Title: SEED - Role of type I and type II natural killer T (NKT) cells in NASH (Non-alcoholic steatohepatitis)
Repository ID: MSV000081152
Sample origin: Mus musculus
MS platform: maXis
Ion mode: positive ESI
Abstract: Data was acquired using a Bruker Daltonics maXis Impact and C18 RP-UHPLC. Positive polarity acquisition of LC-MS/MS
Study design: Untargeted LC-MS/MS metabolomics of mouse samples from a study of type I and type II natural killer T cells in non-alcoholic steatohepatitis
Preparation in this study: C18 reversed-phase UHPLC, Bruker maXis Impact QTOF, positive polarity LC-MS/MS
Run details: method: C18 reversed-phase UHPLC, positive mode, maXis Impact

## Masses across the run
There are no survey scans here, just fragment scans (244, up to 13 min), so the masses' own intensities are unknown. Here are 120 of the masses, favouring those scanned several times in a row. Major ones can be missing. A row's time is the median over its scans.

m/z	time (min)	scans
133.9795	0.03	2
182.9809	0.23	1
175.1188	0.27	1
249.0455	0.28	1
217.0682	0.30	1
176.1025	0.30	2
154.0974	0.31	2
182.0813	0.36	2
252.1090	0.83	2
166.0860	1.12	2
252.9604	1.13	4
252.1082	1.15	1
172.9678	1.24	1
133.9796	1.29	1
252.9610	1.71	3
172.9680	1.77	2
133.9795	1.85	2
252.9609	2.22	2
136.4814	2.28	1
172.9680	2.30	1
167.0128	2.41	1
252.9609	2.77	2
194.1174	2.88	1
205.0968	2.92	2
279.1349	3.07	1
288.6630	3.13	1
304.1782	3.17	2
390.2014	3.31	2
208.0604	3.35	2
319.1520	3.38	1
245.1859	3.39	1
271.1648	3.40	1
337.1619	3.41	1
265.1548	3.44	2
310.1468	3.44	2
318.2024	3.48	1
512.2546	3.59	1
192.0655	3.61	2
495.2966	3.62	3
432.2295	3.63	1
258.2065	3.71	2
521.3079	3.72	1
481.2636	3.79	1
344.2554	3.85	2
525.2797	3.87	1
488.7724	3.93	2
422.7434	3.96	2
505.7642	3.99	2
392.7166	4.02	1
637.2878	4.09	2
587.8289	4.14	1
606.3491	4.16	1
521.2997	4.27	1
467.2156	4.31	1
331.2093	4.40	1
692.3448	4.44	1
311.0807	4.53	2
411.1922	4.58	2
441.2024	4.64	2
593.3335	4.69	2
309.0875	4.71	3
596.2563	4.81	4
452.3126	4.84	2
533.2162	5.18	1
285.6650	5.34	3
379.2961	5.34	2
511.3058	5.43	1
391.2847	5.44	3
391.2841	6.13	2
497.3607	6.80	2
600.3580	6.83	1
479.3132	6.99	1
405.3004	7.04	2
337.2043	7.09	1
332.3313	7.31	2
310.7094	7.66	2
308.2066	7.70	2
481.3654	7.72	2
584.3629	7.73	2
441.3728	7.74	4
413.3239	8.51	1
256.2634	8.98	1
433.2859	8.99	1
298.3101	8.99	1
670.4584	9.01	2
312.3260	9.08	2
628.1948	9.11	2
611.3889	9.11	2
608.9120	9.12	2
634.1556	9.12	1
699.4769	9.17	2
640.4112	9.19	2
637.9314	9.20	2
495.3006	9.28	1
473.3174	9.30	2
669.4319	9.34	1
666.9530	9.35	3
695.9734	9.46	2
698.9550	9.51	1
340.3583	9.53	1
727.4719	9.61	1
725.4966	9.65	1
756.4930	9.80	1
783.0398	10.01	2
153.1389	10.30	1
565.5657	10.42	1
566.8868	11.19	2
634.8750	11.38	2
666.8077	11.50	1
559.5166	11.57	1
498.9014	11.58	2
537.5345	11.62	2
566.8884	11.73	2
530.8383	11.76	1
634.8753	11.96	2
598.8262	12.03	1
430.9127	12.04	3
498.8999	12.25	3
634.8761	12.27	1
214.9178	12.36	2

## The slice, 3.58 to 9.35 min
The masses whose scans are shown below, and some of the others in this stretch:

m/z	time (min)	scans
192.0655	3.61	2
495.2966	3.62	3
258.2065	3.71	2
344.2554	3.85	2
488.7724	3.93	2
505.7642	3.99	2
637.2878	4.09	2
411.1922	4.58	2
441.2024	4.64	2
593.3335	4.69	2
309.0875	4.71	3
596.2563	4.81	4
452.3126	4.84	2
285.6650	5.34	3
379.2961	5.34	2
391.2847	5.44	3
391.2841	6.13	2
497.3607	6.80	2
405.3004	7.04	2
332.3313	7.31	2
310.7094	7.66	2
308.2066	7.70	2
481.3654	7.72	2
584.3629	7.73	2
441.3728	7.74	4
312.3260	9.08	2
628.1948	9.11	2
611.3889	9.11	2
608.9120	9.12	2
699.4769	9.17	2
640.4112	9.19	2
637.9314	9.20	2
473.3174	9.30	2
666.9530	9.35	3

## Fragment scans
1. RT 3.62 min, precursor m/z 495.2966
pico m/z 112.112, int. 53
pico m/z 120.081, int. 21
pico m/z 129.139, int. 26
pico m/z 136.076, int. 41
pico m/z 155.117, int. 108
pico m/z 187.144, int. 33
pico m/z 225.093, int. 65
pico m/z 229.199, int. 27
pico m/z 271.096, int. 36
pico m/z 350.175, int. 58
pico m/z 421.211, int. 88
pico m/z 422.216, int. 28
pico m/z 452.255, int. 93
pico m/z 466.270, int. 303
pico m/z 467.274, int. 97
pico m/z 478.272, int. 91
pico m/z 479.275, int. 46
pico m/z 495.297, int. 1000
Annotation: Likely formula C28H38N4O4 ([M+H]+, ion C28H39N4O4+). (p = 0.93). Likely class: Macrolactams.
Peak formulas, by exact mass:
  112.112 C7H14N+
  120.081 C8H10N+
  129.139 C7H17N2+
  136.076 C8H10NO+
  155.117 C8H15N2O+
  187.144 C9H19N2O2+
  271.096 C16H15O4+
  350.175 C22H24NO3+ loss of C6H15N3O
  421.211 C25H29N2O4+ loss of C3H10N2
  452.255 C26H34N3O4+ loss of C2H5N
  466.270 C27H36N3O4+ loss of CH3N
  478.272 C28H36N3O4+ loss of NH3
  495.297 C28H39N4O4+ precursor
Chance of each structure for C28H38N4O4 [M+H]+:
  O=C1CC2NCCCNCCCCN(CCCN1)C(=O)CCc1ccc(O)c(c1)Oc1ccc2cc1 (in silico): 18%
  other: 82%

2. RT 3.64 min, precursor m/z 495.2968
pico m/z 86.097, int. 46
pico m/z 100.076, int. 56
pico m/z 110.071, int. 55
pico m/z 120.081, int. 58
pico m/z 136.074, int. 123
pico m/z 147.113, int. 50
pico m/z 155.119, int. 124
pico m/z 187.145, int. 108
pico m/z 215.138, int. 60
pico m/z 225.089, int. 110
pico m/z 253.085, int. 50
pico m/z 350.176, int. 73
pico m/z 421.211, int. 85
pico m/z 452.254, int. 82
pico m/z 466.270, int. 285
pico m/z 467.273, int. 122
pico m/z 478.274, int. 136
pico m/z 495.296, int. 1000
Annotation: Likely formula C28H38N4O4 ([M+H]+, ion C28H39N4O4+). (p = 0.91).
Peak formulas, by exact mass:
  86.097 C5H12N+
  100.076 C5H10NO+
  110.071 C5H8N3+
  120.081 C8H10N+
  147.113 C6H15N2O2+
  155.119 C8H15N2O+
  187.145 C9H19N2O2+
  215.138 C10H19N2O3+
  225.089 C13H11N3O+•
  253.085 C16H13O3+
  350.176 C22H24NO3+ loss of C6H15N3O
  421.211 C25H29N2O4+ loss of C3H10N2
  452.254 C26H34N3O4+ loss of C2H5N
  466.270 C27H36N3O4+ loss of CH3N
  495.296 C28H39N4O4+ precursor
Chance of each structure for C28H38N4O4 [M+H]+:
  O=C1CC2NCCCNCCCCN(CCCN1)C(=O)CCc1ccc(O)c(c1)Oc1ccc2cc1 (in silico): 14%
  O=C1CC2NCCCNCCCCN(CCCN1)C(=O)C(Cc1ccc(O)cc1)c1cc2ccc1O (in silico): 3%
  other: 83%

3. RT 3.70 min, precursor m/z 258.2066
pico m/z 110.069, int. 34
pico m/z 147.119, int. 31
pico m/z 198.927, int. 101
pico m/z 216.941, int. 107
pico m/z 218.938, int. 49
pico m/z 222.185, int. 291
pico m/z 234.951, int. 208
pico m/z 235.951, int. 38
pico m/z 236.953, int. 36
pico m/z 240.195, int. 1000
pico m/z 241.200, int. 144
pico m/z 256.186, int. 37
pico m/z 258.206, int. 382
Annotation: Likely formula C14H27NO3 ([M+H]+, ion C14H28NO3+). (p = 0.96).
Peak formulas, by exact mass:
  222.185 C14H24NO+ loss of 2 H2O
  240.195 C14H26NO2+ loss of H2O
  258.206 C14H28NO3+ precursor

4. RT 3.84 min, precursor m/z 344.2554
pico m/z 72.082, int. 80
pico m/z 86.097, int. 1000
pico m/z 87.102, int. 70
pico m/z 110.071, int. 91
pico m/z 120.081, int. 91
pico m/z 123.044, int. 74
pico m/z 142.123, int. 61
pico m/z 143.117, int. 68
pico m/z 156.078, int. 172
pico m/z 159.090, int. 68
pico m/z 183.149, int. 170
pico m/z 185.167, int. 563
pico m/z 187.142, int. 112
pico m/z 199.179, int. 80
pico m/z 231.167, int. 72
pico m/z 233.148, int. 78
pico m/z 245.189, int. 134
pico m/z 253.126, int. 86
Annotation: Likely formula C17H33N3O4 ([M+H]+, ion C17H34N3O4+). (p = 0.94).
Peak formulas, by exact mass:
  86.097 C5H12N+
  110.071 C5H8N3+
  120.081 C8H10N+
  123.044 C7H7O2+
  142.123 C8H16NO+
  143.117 C7H15N2O+
  183.149 C10H19N2O+ loss of C7H15NO3
  245.189 C15H23N3+•

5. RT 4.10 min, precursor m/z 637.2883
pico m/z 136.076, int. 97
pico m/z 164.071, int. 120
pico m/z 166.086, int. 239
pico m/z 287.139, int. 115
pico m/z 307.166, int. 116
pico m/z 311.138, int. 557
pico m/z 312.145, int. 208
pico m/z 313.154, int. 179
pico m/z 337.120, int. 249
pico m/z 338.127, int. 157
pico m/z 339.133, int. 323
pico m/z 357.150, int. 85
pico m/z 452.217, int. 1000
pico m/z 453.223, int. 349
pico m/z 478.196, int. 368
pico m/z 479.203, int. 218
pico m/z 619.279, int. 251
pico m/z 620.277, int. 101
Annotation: Likely formula C33H40N4O9 ([M+H]+, ion C33H41N4O9+). (p = 0.92).
Peak formulas, by exact mass:
  136.076 C8H10NO+
  164.071 C9H10NO2+
  166.086 C9H12NO2+
  287.139 C16H19N2O3+
  307.166 C16H23N2O4+
  311.138 C18H19N2O3+
  312.145 C15H22NO6+
  313.154 C18H21N2O3+
  337.120 C19H17N2O4+
  338.127 C22H16N3O+
  339.133 C19H19N2O4+
  357.150 C24H21O3+
  452.217 C25H30N3O5+ loss of C8H11NO4
  478.196 C26H28N3O6+ loss of C7H13NO3
  479.203 C23H31N2O9+ loss of C10H10N2
  619.279 C33H39N4O8+ loss of H2O
Chance of each structure for C33H40N4O9 [M+H]+:
  CC1=C(CCC(=O)O)C(=Cc2[nH]c(CC3NC(=O)C(C(O)CO)=C3C)c(C)c2CCC(=O)O)N=C1C=C1NC(=O)C(C)=C1CCO (in silico): 6%
  Cc1c(C=O)[nH]c(Cc2[nH]c3c(c2C)C(=O)C(C(=O)O)C3c2[nH]c(CC3NC(=O)C(CO)C3C)c(C)c2CCC(=O)O)c1CCO (in silico): 4%
  other: 90%

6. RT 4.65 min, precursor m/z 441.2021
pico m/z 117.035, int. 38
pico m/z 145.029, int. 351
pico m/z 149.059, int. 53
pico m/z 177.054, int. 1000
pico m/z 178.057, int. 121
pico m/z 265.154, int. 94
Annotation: Neutral formula C24H28N2O6 ([M+H]+); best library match Diferuloyl putrescine, SMILES COc1cc(C=CC(=O)NCCCCNC(=O)C=Cc2ccc(O)c(OC)c2)ccc1O. Compound class: Phenols.
Peak formulas, by exact mass:
  145.029 C9H5O2+
  149.059 C9H9O2+ (*C=Cc1ccc(O)c(OC)c1)
  177.054 C10H9O3+ feruloyl acylium
  265.154 C14H21N2O3+ (*NCCCCNC(=O)C=Cc1ccc(O)c(OC)c1)

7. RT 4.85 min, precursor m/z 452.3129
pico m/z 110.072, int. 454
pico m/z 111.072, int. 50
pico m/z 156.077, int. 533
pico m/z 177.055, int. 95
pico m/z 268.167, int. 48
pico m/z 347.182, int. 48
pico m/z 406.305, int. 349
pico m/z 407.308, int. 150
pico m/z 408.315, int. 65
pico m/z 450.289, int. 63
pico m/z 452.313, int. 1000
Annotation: Likely formula C24H41N3O5 ([M+H]+, ion C24H42N3O5+). (p = 0.93). Likely class: Carboxylic acids and derivatives.
Peak formulas, by exact mass:
  110.072 C5H8N3+
  156.077 C6H10N3O2+
  177.055 C10H9O3+
  406.305 C23H40N3O3+ loss of CH2O2
  452.313 C24H42N3O5+ precursor
Chance of each structure for C24H41N3O5 [M+H]+:
  O=C(O)CCCCCCCCCCCCCCCCC(=O)NC(Cc1cnc[nH]1)C(=O)O (in silico): 12%
  O=C(CCCCCCCC1OC1CCCCCCCCO)NC(Cc1cnc[nH]1)C(=O)O (in silico): 4%
  other: 84%

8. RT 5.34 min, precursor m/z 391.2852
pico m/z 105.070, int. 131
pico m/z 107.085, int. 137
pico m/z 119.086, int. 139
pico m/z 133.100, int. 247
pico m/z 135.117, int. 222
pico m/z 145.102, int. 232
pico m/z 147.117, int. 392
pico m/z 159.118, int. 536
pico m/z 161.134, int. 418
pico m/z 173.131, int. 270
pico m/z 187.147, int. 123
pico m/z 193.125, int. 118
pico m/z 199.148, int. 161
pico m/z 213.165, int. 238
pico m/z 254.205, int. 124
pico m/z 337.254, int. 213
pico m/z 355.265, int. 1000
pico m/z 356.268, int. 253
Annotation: Likely formula C24H38O4 ([M+H]+, ion C24H39O4+). (p = 0.80).
Peak formulas, by exact mass:
  105.070 C8H9+
  107.085 C8H11+
  119.086 C9H11+
  133.100 C10H13+
  135.117 C10H15+
  145.102 C11H13+
  147.117 C11H15+
  159.118 C12H15+
  187.147 C14H19+
  199.148 C15H19+ loss of C9H20O4
  213.165 C16H21+ loss of C8H18O4
  337.254 C24H33O+ loss of 3 H2O
  355.265 C24H35O2+ loss of 2 H2O
Chance of each structure:
  CC(CCC(=O)O)C1CCC2C3CC(=O)C4CC(O)CCC4(C)C3CCC12C as [M+H]+: 16%
  3beta,7beta-Dihydroxychol-5-en-24-oic Acid, CC(CCC(=O)O)C1CCC2C3C(O)C=C4CC(O)CCC4(C)C3CCC12C as [M+H]+: 6%
  Muricholic acid, CC(CCC(=O)O)C1CCC2C3C(O)C(O)C4CC(O)CCC4(C)C3CCC12C as [M+H-H2O]+: 4%
  12alpha-hydroxy-3-oxo-5beta-cholan-24-oate, CC(CCC(=O)O)C1CCC2C3CCC4CC(=O)CCC4(C)C3CC(O)C12C as [M+H]+: 4%
  other: 70%

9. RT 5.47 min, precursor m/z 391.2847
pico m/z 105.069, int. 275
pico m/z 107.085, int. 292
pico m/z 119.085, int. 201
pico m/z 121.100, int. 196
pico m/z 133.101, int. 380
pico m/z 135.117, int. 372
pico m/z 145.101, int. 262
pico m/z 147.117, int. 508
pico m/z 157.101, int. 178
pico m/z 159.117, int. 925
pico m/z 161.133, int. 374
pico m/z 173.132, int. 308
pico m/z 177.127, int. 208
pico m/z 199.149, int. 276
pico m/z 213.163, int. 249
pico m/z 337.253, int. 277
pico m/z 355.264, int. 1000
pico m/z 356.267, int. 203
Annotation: Likely formula C24H38O4 ([M+H]+, ion C24H39O4+). (p = 0.80). Likely class: Steroids and steroid derivatives.
Peak formulas, by exact mass:
  105.069 C8H9+
  107.085 C8H11+
  119.085 C9H11+
  133.101 C10H13+
  135.117 C10H15+
  145.101 C11H13+
  147.117 C11H15+
  157.101 C12H13+
  159.117 C12H15+
  161.133 C12H17+
  173.132 C13H17+
  177.127 C12H17O+
  199.149 C15H19+ loss of C9H20O4
  213.163 C16H21+ loss of C8H18O4
  337.253 C24H33O+ loss of 3 H2O
  355.264 C24H35O2+ loss of 2 H2O
Chance of each structure:
  CC(CCC(=O)O)C1CCC2C3CC(=O)C4CC(O)CCC4(C)C3CCC12C as [M+H]+: 16%
  3beta,7beta-Dihydroxychol-5-en-24-oic Acid, CC(CCC(=O)O)C1CCC2C3C(O)C=C4CC(O)CCC4(C)C3CCC12C as [M+H]+: 6%
  Muricholic acid, CC(CCC(=O)O)C1CCC2C3C(O)C(O)C4CC(O)CCC4(C)C3CCC12C as [M+H-H2O]+: 4%
  12alpha-hydroxy-3-oxo-5beta-cholan-24-oate, CC(CCC(=O)O)C1CCC2C3CCC4CC(=O)CCC4(C)C3CC(O)C12C as [M+H]+: 4%
  other: 70%

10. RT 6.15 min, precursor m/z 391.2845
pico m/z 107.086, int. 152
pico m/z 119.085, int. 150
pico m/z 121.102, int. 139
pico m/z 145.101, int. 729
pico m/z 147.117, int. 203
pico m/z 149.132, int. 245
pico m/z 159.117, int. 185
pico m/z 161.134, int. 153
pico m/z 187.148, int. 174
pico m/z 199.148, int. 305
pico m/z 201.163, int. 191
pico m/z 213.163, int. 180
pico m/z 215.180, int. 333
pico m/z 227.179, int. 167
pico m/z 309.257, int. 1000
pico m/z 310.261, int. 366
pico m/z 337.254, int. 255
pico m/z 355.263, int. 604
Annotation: C24H38O4, seen as [M+H]+. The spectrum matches 12-Ketolithocholic acid, CC(CCC(=O)O)C1CCC2C3CCC4CC(O)CCC4(C)C3CC(=O)C12C (MSI level 2). Belongs to Lipids and lipid-like molecules > Steroids and steroid derivatives.
Peak formulas, by exact mass:
  107.086 C8H11+
  119.085 C9H11+
  121.102 C9H13+
  145.101 C11H13+
  147.117 C11H15+
  149.132 C11H17+
  159.117 C12H15+
  187.148 C14H19+
  199.148 C15H19+ loss of C9H20O4
  201.163 C15H21+ loss of C9H18O4
  213.163 C16H21+ loss of C8H18O4
  215.180 C16H23+ loss of C8H16O4
  227.179 C17H23+ loss of C7H16O4
  309.257 C23H33+
  337.254 C24H33O+ loss of 3 H2O
  355.263 C24H35O2+ loss of 2 H2O

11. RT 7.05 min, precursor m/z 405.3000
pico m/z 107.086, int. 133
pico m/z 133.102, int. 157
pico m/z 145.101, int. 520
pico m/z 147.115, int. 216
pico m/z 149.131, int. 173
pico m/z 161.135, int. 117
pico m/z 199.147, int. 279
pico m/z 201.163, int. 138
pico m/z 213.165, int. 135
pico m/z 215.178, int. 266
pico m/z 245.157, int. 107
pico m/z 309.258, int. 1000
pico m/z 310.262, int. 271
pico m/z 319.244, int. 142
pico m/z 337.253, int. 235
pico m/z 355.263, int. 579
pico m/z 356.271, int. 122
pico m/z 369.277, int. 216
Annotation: Level 2: methyl (3alpha)-3-hydroxy-12-oxocholan-24-oate | C25H40O4 | [M+H]+ | COC(=O)CCC(C)C1CCC2C3CCC4CC(O)CCC4(C)C3CC(=O)C12C. Class: Steroids and steroid derivatives.
Peak formulas, by exact mass:
  107.086 C8H11+
  133.102 C10H13+
  145.101 C11H13+
  201.163 C15H21+
  309.258 C23H33+
  319.244 C24H31+
  337.253 C24H33O+
  355.263 C24H35O2+
  369.277 C25H37O2+ loss of 2 H2O

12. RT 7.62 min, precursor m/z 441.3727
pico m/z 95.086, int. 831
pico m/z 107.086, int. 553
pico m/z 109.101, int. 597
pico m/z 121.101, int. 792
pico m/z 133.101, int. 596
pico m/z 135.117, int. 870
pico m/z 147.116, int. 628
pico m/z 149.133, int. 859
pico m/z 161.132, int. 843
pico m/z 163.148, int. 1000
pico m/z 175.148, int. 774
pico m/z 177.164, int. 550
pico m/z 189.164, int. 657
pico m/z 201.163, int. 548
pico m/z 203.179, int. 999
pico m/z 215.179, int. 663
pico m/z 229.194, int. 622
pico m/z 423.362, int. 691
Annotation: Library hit: Soyaspongenol C; C30H48O2; [M+H]+; CC1(C)C=CC2(C)CCC3(C)C(=CCC4C5(C)CCC(O)C(C)(CO)C5CCC43C)C2C1. Class: Prenol lipids.
Peak formulas, by exact mass:
  95.086 C7H11+
  107.086 C8H11+
  109.101 C8H13+
  121.101 C9H13+
  133.101 C10H13+
  135.117 C10H15+
  147.116 C11H15+
  149.133 C11H17+
  161.132 C12H17+
  163.148 C12H19+
  175.148 C13H19+
  177.164 C13H21+
  189.164 C14H21+
  201.163 C15H21+
  203.179 C15H23+
  215.179 C16H23+
  423.362 C30H47O+ loss of H2O

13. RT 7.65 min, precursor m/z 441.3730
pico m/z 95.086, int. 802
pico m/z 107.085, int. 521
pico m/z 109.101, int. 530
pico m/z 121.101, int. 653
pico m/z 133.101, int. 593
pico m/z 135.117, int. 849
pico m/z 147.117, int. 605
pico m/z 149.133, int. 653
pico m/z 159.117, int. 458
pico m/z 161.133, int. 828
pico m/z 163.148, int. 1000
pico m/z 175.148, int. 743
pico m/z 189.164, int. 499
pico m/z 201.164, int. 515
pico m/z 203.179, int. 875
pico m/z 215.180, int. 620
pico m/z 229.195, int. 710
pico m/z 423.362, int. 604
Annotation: [M+H]+, C30H48O2, CC1(C)C=CC2(C)CCC3(C)C(=CCC4C5(C)CCC(O)C(C)(CO)C5CCC43C)C2C1, Soyaspongenol C [level 2]. Belongs to Lipids and lipid-like molecules > Prenol lipids.
Peak formulas, by exact mass:
  95.086 C7H11+
  107.085 C8H11+
  109.101 C8H13+
  121.101 C9H13+
  133.101 C10H13+
  135.117 C10H15+
  147.117 C11H15+
  149.133 C11H17+
  159.117 C12H15+
  161.133 C12H17+
  163.148 C12H19+
  175.148 C13H19+
  189.164 C14H21+
  201.164 C15H21+
  203.179 C15H23+
  215.180 C16H23+
  229.195 C17H25+
  423.362 C30H47O+ loss of H2O

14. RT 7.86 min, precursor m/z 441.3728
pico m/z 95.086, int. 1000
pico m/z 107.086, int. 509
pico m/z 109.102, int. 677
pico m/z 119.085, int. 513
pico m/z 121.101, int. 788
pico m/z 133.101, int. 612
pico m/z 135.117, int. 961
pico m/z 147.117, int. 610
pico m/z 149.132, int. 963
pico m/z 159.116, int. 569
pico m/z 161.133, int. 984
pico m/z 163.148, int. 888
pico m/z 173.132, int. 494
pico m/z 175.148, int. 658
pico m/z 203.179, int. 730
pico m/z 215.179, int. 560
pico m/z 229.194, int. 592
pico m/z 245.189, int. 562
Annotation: [M+H]+ of Soyaspongenol C (C30H48O2); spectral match. CC1(C)C=CC2(C)CCC3(C)C(=CCC4C5(C)CCC(O)C(C)(CO)C5CCC43C)C2C1. (Lipids and lipid-like molecules / Prenol lipids).
Peak formulas, by exact mass:
  95.086 C7H11+
  107.086 C8H11+
  109.102 C8H13+
  119.085 C9H11+
  121.101 C9H13+
  133.101 C10H13+
  135.117 C10H15+
  147.117 C11H15+
  149.132 C11H17+
  159.116 C12H15+
  161.133 C12H17+
  163.148 C12H19+
  173.132 C13H17+
  175.148 C13H19+
  203.179 C15H23+
  215.179 C16H23+
  229.194 C17H25+

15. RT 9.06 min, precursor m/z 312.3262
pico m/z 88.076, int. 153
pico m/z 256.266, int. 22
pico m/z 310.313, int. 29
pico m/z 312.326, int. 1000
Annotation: Likely formula C20H41NO ([M+H]+, ion C20H42NO+). (p = 0.97).
Peak formulas, by exact mass:
  88.076 C4H10NO+
  312.326 C20H42NO+ precursor
Chance of each structure for C20H41NO [M+H]+:
  4-hexadecylmorpholine, CCCCCCCCCCCCCCCCN1CCOCC1: 8%
  Icosanamide, CCCCCCCCCCCCCCCCCCCC(N)=O: 3%
  N-hexadecyl-2-methylpropanamide, CCCCCCCCCCCCCCCCNC(=O)C(C)C: 3%
  other: 86%

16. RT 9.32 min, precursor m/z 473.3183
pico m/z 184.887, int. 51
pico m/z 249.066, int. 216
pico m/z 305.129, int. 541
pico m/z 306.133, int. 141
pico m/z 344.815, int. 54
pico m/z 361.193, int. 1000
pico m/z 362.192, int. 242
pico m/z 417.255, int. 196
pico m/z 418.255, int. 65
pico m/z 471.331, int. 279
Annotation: Likely formula C29H45O3P ([M+H]+, ion C29H46O3P+). (p = 0.93). Likely class: Benzene and substituted derivatives.
Peak formulas, by exact mass:
  249.066 C13H14O3P+
  305.129 C17H22O3P+ loss of C12H24
  361.193 C21H30O3P+ loss of C8H16
  417.255 C25H38O3P+ loss of C4H8
Chance of each structure for C29H45O3P [M+H]+:
  CC(C)(C)c1ccc(OP(C)(=O)Oc2ccc(C(C)(C)C)cc2C(C)(C)C)c(C(C)(C)C)c1: 25%
  bis(2,4-ditert-butylphenyl) methyl phosphite, COP(Oc1ccc(C(C)(C)C)cc1C(C)(C)C)Oc1ccc(C(C)(C)C)cc1C(C)(C)C: 14%
  Cc1cc(C(C)(C)C)c(OP(O)Oc2ccc(C(C)(C)C)cc2C(C)(C)C)c(C(C)(C)C)c1: 11%
  other: 50%

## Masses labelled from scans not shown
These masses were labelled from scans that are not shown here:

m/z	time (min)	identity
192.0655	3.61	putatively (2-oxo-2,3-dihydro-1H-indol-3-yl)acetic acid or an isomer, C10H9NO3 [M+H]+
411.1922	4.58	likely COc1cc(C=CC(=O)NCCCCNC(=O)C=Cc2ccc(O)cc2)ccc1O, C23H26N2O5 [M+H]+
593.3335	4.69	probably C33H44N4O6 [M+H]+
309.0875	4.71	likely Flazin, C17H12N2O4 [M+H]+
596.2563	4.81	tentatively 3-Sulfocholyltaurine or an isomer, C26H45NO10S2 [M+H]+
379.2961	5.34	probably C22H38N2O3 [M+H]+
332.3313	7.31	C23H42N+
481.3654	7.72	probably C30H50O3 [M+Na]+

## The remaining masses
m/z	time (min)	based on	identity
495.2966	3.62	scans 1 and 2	probably C28H38N4O4 [M+H]+
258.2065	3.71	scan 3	probably C14H27NO3 [M+H]+
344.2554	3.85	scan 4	probably C17H33N3O4 [M+H]+
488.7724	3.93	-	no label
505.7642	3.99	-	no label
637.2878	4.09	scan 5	probably C33H40N4O9 [M+H]+
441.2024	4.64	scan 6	putatively Diferuloyl putrescine, C24H28N2O6 [M+H]+
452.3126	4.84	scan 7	probably C24H41N3O5 [M+H]+
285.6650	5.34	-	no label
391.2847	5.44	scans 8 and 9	probably C24H38O4 [M+H]+
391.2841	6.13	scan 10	putatively 12-Ketolithocholic acid, C24H38O4 [M+H]+
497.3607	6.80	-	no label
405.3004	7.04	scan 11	putatively methyl (3alpha)-3-hydroxy-12-oxocholan-24-oate, C25H40O4 [M+H]+
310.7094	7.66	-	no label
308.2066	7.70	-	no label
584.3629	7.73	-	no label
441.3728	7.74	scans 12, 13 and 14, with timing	putatively Soyaspongenol C, C30H48O2 [M+H]+, though it may just be [M+H-H2O]+ of the molecule that gives 481.3654 (C30H50O3)
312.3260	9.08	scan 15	probably C20H41NO [M+H]+
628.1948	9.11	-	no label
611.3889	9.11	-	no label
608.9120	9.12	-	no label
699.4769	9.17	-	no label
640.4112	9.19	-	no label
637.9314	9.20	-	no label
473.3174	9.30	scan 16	probably C29H45O3P [M+H]+
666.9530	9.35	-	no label